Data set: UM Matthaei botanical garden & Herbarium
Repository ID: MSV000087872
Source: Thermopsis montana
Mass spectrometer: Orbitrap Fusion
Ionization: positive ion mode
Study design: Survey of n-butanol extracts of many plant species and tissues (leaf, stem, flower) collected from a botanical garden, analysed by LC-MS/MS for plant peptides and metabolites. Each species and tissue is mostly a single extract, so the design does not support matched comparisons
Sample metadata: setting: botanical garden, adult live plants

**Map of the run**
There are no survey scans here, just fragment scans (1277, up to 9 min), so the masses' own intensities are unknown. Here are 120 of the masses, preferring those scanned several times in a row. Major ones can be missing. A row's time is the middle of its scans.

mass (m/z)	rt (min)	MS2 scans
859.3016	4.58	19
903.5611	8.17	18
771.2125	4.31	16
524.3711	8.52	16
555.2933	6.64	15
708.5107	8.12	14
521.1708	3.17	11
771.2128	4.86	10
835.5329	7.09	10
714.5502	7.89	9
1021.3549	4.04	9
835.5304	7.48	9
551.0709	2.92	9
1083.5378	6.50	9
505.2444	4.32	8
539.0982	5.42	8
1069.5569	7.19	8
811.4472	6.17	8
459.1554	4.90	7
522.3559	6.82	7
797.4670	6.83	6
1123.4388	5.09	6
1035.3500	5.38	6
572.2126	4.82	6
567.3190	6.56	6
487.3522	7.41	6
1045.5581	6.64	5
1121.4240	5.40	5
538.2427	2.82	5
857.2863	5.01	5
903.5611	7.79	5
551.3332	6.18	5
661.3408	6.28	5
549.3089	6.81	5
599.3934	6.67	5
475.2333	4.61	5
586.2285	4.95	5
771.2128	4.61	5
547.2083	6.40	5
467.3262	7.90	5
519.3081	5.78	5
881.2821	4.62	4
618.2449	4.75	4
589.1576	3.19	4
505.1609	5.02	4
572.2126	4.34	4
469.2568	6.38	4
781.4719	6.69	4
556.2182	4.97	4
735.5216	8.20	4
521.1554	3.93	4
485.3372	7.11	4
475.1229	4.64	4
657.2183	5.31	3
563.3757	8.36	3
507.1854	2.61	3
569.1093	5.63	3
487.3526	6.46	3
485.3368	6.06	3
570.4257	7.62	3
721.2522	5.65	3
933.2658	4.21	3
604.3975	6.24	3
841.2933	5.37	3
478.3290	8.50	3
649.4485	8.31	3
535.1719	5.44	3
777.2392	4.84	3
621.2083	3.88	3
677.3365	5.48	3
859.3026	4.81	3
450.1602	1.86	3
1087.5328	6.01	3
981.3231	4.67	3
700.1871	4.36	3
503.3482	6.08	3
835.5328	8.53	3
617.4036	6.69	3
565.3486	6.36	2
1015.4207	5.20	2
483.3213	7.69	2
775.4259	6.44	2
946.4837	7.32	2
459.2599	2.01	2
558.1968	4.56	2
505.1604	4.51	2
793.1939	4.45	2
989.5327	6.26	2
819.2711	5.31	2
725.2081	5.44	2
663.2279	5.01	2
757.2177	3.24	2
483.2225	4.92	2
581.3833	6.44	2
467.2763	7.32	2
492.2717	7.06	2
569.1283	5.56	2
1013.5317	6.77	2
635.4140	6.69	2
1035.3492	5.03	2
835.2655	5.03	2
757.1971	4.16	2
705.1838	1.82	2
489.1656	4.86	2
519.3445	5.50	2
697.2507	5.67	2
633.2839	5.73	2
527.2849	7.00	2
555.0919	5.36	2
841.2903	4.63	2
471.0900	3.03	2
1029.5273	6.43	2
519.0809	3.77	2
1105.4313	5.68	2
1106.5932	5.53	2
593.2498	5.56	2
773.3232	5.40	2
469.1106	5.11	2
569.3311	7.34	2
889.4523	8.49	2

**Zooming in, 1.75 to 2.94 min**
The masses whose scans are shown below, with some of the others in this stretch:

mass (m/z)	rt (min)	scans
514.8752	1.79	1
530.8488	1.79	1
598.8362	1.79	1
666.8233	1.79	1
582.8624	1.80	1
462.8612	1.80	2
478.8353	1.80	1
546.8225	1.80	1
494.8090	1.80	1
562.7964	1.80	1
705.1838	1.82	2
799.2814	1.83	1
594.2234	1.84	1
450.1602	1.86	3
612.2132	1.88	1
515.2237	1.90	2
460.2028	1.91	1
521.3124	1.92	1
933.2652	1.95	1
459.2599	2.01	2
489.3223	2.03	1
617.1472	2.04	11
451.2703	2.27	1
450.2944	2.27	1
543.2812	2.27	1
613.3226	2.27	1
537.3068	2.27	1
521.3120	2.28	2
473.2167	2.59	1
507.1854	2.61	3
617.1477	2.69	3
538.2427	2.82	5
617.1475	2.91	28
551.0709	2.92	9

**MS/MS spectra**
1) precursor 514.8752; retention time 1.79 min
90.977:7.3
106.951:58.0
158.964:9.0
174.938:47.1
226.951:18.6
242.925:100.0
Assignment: Likely inorganic or metal-containing ion. Confidence 0.80.

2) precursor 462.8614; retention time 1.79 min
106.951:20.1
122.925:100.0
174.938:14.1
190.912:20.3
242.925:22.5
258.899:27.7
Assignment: Likely inorganic or metal-containing ion. Confidence 0.80.

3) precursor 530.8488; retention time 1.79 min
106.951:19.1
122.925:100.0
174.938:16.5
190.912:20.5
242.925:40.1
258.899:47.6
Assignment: Likely inorganic or metal-containing ion. Confidence 0.80.

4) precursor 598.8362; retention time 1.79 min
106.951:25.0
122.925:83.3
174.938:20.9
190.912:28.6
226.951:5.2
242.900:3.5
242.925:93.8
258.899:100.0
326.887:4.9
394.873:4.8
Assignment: Likely inorganic or metal-containing ion. Confidence 0.80.

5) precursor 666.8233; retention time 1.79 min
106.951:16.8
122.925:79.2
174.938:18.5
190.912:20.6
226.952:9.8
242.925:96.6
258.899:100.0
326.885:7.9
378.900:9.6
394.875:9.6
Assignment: Likely inorganic or metal-containing ion. Confidence 0.80.

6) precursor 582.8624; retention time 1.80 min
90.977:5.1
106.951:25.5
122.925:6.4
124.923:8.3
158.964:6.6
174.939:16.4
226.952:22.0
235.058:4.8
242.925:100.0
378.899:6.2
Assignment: Likely inorganic or metal-containing ion. Confidence 0.80.

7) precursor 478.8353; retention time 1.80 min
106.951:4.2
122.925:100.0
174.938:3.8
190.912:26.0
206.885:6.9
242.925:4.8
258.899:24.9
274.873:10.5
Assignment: Likely inorganic or metal-containing ion. Confidence 0.80.

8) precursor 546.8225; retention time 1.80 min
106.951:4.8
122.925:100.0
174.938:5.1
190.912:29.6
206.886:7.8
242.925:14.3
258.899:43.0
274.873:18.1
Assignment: Likely inorganic or metal-containing ion. Confidence 0.80.

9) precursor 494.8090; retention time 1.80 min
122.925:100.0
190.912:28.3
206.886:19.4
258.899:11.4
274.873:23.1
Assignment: Likely inorganic or metal-containing ion. Confidence 0.80.

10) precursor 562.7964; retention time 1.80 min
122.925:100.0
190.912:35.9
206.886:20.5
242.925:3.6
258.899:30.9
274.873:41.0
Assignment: Likely inorganic or metal-containing ion. Confidence 0.80.

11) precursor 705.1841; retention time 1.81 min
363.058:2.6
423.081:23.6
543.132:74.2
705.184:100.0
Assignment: Ion C27H38NaO20+, likely [M+Na]+ of C27H38O20; structure open. This scan alone may not settle the call. Confidence 0.87.
Assigned peaks:
- 543.132 C21H28NaO15+
- 705.184 precursor

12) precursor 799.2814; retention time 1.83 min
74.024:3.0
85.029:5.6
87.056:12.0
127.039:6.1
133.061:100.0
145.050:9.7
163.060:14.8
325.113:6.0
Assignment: By mass alone: 87.056 C3H7N2O+, 85.029 C4H5O2+.

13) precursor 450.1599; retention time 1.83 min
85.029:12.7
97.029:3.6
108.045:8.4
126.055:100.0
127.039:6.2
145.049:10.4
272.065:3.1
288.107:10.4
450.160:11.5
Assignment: The ion is C18H28NO12+. Confidence 0.98.
Assigned peaks:
- 85.029 C4H5O2+
- 108.045 C6H6NO+
- 126.055 C6H8NO2+
- 127.039 C6H7O3+
- 145.049 C6H9O4+
- 288.107 C12H18NO7+
- 450.160 precursor

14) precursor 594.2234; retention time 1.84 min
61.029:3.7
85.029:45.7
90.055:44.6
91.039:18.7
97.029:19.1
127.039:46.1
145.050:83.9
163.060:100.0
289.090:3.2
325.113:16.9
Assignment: The ion is C21H40NO18+. Confidence 0.93. Class: Organooxygen compounds.
Assigned peaks:
- 85.029 C4H5O2+
- 91.039 C3H7O3+
- 97.029 C5H5O2+
- 127.039 C6H7O3+
- 145.050 C6H9O4+
- 163.060 C6H11O5+
- 325.113 C12H21O10+

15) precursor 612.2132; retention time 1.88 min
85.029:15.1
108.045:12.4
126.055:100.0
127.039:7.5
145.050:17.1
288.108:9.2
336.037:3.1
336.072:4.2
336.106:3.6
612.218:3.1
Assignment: Ion formula probably C24H38NO17+. This scan alone may not settle the call. Confidence 0.88.
Assigned peaks:
- 85.029 C4H5O2+
- 127.039 C6H7O3+
- 145.050 C6H9O4+
- 288.108 C12H18NO7+
- 336.072 C15H14NO8+
- 612.218 precursor

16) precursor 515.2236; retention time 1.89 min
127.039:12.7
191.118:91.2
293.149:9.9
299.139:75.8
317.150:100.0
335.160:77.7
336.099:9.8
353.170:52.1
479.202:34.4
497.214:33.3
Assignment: Ion C23H35N2O11+, likely [M+H]+ of C23H34N2O11; structure open. Confidence 0.94.
Assigned peaks:
- 127.039 C6H7O3+
- 191.118 C11H15N2O+
- 293.149 C15H21N2O4+
- 317.150 C17H21N2O4+
- 335.160 C17H23N2O5+
- 353.170 C17H25N2O6+
- 479.202 C23H31N2O9+
- 497.214 C23H33N2O10+

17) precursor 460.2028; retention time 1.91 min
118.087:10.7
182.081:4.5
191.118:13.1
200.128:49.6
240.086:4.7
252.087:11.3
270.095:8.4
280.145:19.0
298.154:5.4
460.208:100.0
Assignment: By mass alone: 118.087 C5H12NO2+.

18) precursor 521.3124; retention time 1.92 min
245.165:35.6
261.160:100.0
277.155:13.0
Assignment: Ion formula probably C30H41N4O4+. Confidence 0.57.
Assigned peaks:
- 245.165 C15H21N2O+
- 261.160 C15H21N2O2+
- 277.155 C15H21N2O3+

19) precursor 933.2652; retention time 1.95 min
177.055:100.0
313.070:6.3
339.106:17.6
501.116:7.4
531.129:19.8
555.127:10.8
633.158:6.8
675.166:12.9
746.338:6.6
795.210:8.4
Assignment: The ion is C43H49O23+. Confidence 1.00.
Assigned peaks:
- 177.055 C10H9O3+
- 313.070 C17H13O6+
- 501.116 C28H21O9+
- 531.129 C29H23O10+
- 555.127 C31H23O10+
- 633.158 C33H29O13+
- 795.210 C39H39O18+

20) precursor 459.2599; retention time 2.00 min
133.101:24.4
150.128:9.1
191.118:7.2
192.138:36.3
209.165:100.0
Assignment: By mass alone: 150.128 C10H16N+, 133.101 C10H13+. Formula candidates: C24H35N4O5+ 0.25.

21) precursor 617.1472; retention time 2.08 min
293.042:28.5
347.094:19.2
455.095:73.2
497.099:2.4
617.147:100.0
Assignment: Ion C27H30NaO15+, likely [M+Na]+ of C27H30O15; structure open. Confidence 0.99.
Assigned peaks:
- 293.042 C15H10NaO5+
- 347.094 C12H20NaO10+
- 455.095 C21H20NaO10+
- 617.147 precursor

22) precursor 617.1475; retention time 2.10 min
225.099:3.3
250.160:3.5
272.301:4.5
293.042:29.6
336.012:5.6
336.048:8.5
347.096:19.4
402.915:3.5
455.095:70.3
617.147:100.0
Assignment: Ion C27H30NaO15+, likely [M+Na]+ of C27H30O15; structure open. Confidence 0.95.
Assigned peaks:
- 293.042 C15H10NaO5+
- 336.048 C15H12O9+•
- 347.096 C12H20NaO10+
- 455.095 C21H20NaO10+
- 617.147 precursor

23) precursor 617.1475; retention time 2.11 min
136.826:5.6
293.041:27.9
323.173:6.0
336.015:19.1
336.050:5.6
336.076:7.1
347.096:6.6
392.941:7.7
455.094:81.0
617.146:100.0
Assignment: Ion C27H30NaO15+, likely [M+Na]+ of C27H30O15; structure open. Confidence 0.94.
Assigned peaks:
- 293.041 C15H10NaO5+
- 455.094 C21H20NaO10+
- 617.146 precursor

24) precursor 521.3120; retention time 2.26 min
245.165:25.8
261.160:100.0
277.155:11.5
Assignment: Ion formula probably C30H41N4O4+. Confidence 0.57.
Assigned peaks:
- 245.165 C15H21N2O+
- 261.160 C15H21N2O2+
- 277.155 C15H21N2O3+

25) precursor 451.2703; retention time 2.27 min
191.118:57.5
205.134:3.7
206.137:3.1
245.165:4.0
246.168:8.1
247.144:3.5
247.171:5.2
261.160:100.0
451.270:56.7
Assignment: Ion formula probably C26H35N4O3+. Confidence 0.72.
Assigned peaks:
- 191.118 C11H15N2O+
- 261.160 C15H21N2O2+
- 451.270 precursor

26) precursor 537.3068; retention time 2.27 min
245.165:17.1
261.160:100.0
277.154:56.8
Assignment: Formula candidates: C30H41N4O5+ 0.16.

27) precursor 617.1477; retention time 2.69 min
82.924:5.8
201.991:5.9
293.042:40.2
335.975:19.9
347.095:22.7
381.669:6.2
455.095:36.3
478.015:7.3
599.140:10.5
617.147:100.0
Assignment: Ion C27H30NaO15+, likely [M+Na]+ of C27H30O15; structure open. Confidence 0.95.
Assigned peaks:
- 293.042 C15H10NaO5+
- 347.095 C12H20NaO10+
- 455.095 C21H20NaO10+
- 599.140 C27H28NaO14+
- 617.147 precursor

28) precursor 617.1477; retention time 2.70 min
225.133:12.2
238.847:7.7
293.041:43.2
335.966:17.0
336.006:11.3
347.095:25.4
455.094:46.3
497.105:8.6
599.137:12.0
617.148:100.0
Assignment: Ion C27H30NaO15+, likely [M+Na]+ of C27H30O15; structure open. Confidence 0.93.
Assigned peaks:
- 225.133 C9H21O6+
- 293.041 C15H10NaO5+
- 347.095 C12H20NaO10+
- 455.094 C21H20NaO10+
- 497.105 C23H22NaO11+
- 599.137 C27H28NaO14+
- 617.148 precursor

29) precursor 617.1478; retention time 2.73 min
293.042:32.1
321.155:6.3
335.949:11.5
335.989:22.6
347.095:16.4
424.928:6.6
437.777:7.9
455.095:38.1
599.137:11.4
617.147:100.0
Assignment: Ion C27H30NaO15+, likely [M+Na]+ of C27H30O15; structure open. Confidence 0.91.
Assigned peaks:
- 293.042 C15H10NaO5+
- 347.095 C12H20NaO10+
- 455.095 C21H20NaO10+
- 599.137 C27H28NaO14+
- 617.147 precursor

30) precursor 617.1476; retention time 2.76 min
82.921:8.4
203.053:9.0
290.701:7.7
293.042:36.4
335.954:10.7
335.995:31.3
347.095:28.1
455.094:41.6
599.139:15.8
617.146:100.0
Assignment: Ion C27H30NaO15+, likely [M+Na]+ of C27H30O15; structure open. Confidence 0.95.
Assigned peaks:
- 203.053 C6H12NaO6+
- 293.042 C15H10NaO5+
- 347.095 C12H20NaO10+
- 455.094 C21H20NaO10+
- 599.139 C27H28NaO14+
- 617.146 precursor

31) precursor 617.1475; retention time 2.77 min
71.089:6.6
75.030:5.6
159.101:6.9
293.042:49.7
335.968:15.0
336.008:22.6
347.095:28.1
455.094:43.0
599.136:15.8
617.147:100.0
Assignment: Ion C27H30NaO15+, likely [M+Na]+ of C27H30O15; structure open. Confidence 0.93.
Assigned peaks:
- 293.042 C15H10NaO5+
- 336.008 C12H9NaO10+•
- 347.095 C12H20NaO10+
- 455.094 C21H20NaO10+
- 599.136 C27H28NaO14+
- 617.147 precursor

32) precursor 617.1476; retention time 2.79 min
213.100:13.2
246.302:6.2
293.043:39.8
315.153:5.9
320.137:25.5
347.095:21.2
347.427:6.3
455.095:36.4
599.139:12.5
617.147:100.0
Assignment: Ion C27H30NaO15+, likely [M+Na]+ of C27H30O15; structure open. Confidence 0.96.
Assigned peaks:
- 293.043 C15H10NaO5+
- 320.137 C19H21NaO3+•
- 347.095 C12H20NaO10+
- 455.095 C21H20NaO10+
- 599.139 C27H28NaO14+
- 617.147 precursor

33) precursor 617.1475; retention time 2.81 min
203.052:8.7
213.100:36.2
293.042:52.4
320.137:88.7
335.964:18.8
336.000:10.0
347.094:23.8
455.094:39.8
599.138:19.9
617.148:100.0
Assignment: Ion C27H30NaO15+, likely [M+Na]+ of C27H30O15; structure open. Confidence 0.95.
Assigned peaks:
- 203.052 C6H12NaO6+
- 293.042 C15H10NaO5+
- 320.137 C19H21NaO3+•
- 347.094 C12H20NaO10+
- 455.094 C21H20NaO10+
- 599.138 C27H28NaO14+
- 617.148 precursor

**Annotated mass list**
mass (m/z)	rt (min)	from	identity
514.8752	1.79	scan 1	probably an inorganic or metal-containing ion
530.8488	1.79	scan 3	probably an inorganic or metal-containing ion
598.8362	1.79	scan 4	probably an inorganic or metal-containing ion
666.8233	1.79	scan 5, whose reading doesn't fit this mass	unknown
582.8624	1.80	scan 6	probably an inorganic or metal-containing ion
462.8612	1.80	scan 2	probably an inorganic or metal-containing ion
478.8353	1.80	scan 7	probably an inorganic or metal-containing ion
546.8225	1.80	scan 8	probably an inorganic or metal-containing ion
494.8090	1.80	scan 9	probably an inorganic or metal-containing ion
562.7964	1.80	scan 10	probably an inorganic or metal-containing ion
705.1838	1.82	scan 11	probably C27H38O20 [M+Na]+
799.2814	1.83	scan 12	unknown
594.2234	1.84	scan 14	C21H40NO18+
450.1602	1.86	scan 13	C18H28NO12+
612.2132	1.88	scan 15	tentatively C24H38NO17+
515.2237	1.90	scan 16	probably C23H34N2O11 [M+H]+
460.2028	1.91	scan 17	unknown
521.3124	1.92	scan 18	tentatively C30H41N4O4+
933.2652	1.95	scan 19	C43H49O23+
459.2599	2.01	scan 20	unknown
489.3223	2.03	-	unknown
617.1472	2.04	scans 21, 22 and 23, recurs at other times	probably C27H30O15 [M+Na]+ (perhaps background, or a peak's tail)
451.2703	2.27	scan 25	tentatively C26H35N4O3+
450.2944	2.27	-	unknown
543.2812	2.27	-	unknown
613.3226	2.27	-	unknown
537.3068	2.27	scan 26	unknown
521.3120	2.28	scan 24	tentatively C30H41N4O4+
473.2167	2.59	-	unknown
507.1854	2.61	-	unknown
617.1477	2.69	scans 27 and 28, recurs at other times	probably C27H30O15 [M+Na]+ (perhaps background, or a peak's tail)
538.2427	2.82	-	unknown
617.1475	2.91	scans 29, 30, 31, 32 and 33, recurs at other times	probably C27H30O15 [M+Na]+ (perhaps background, or a peak's tail)
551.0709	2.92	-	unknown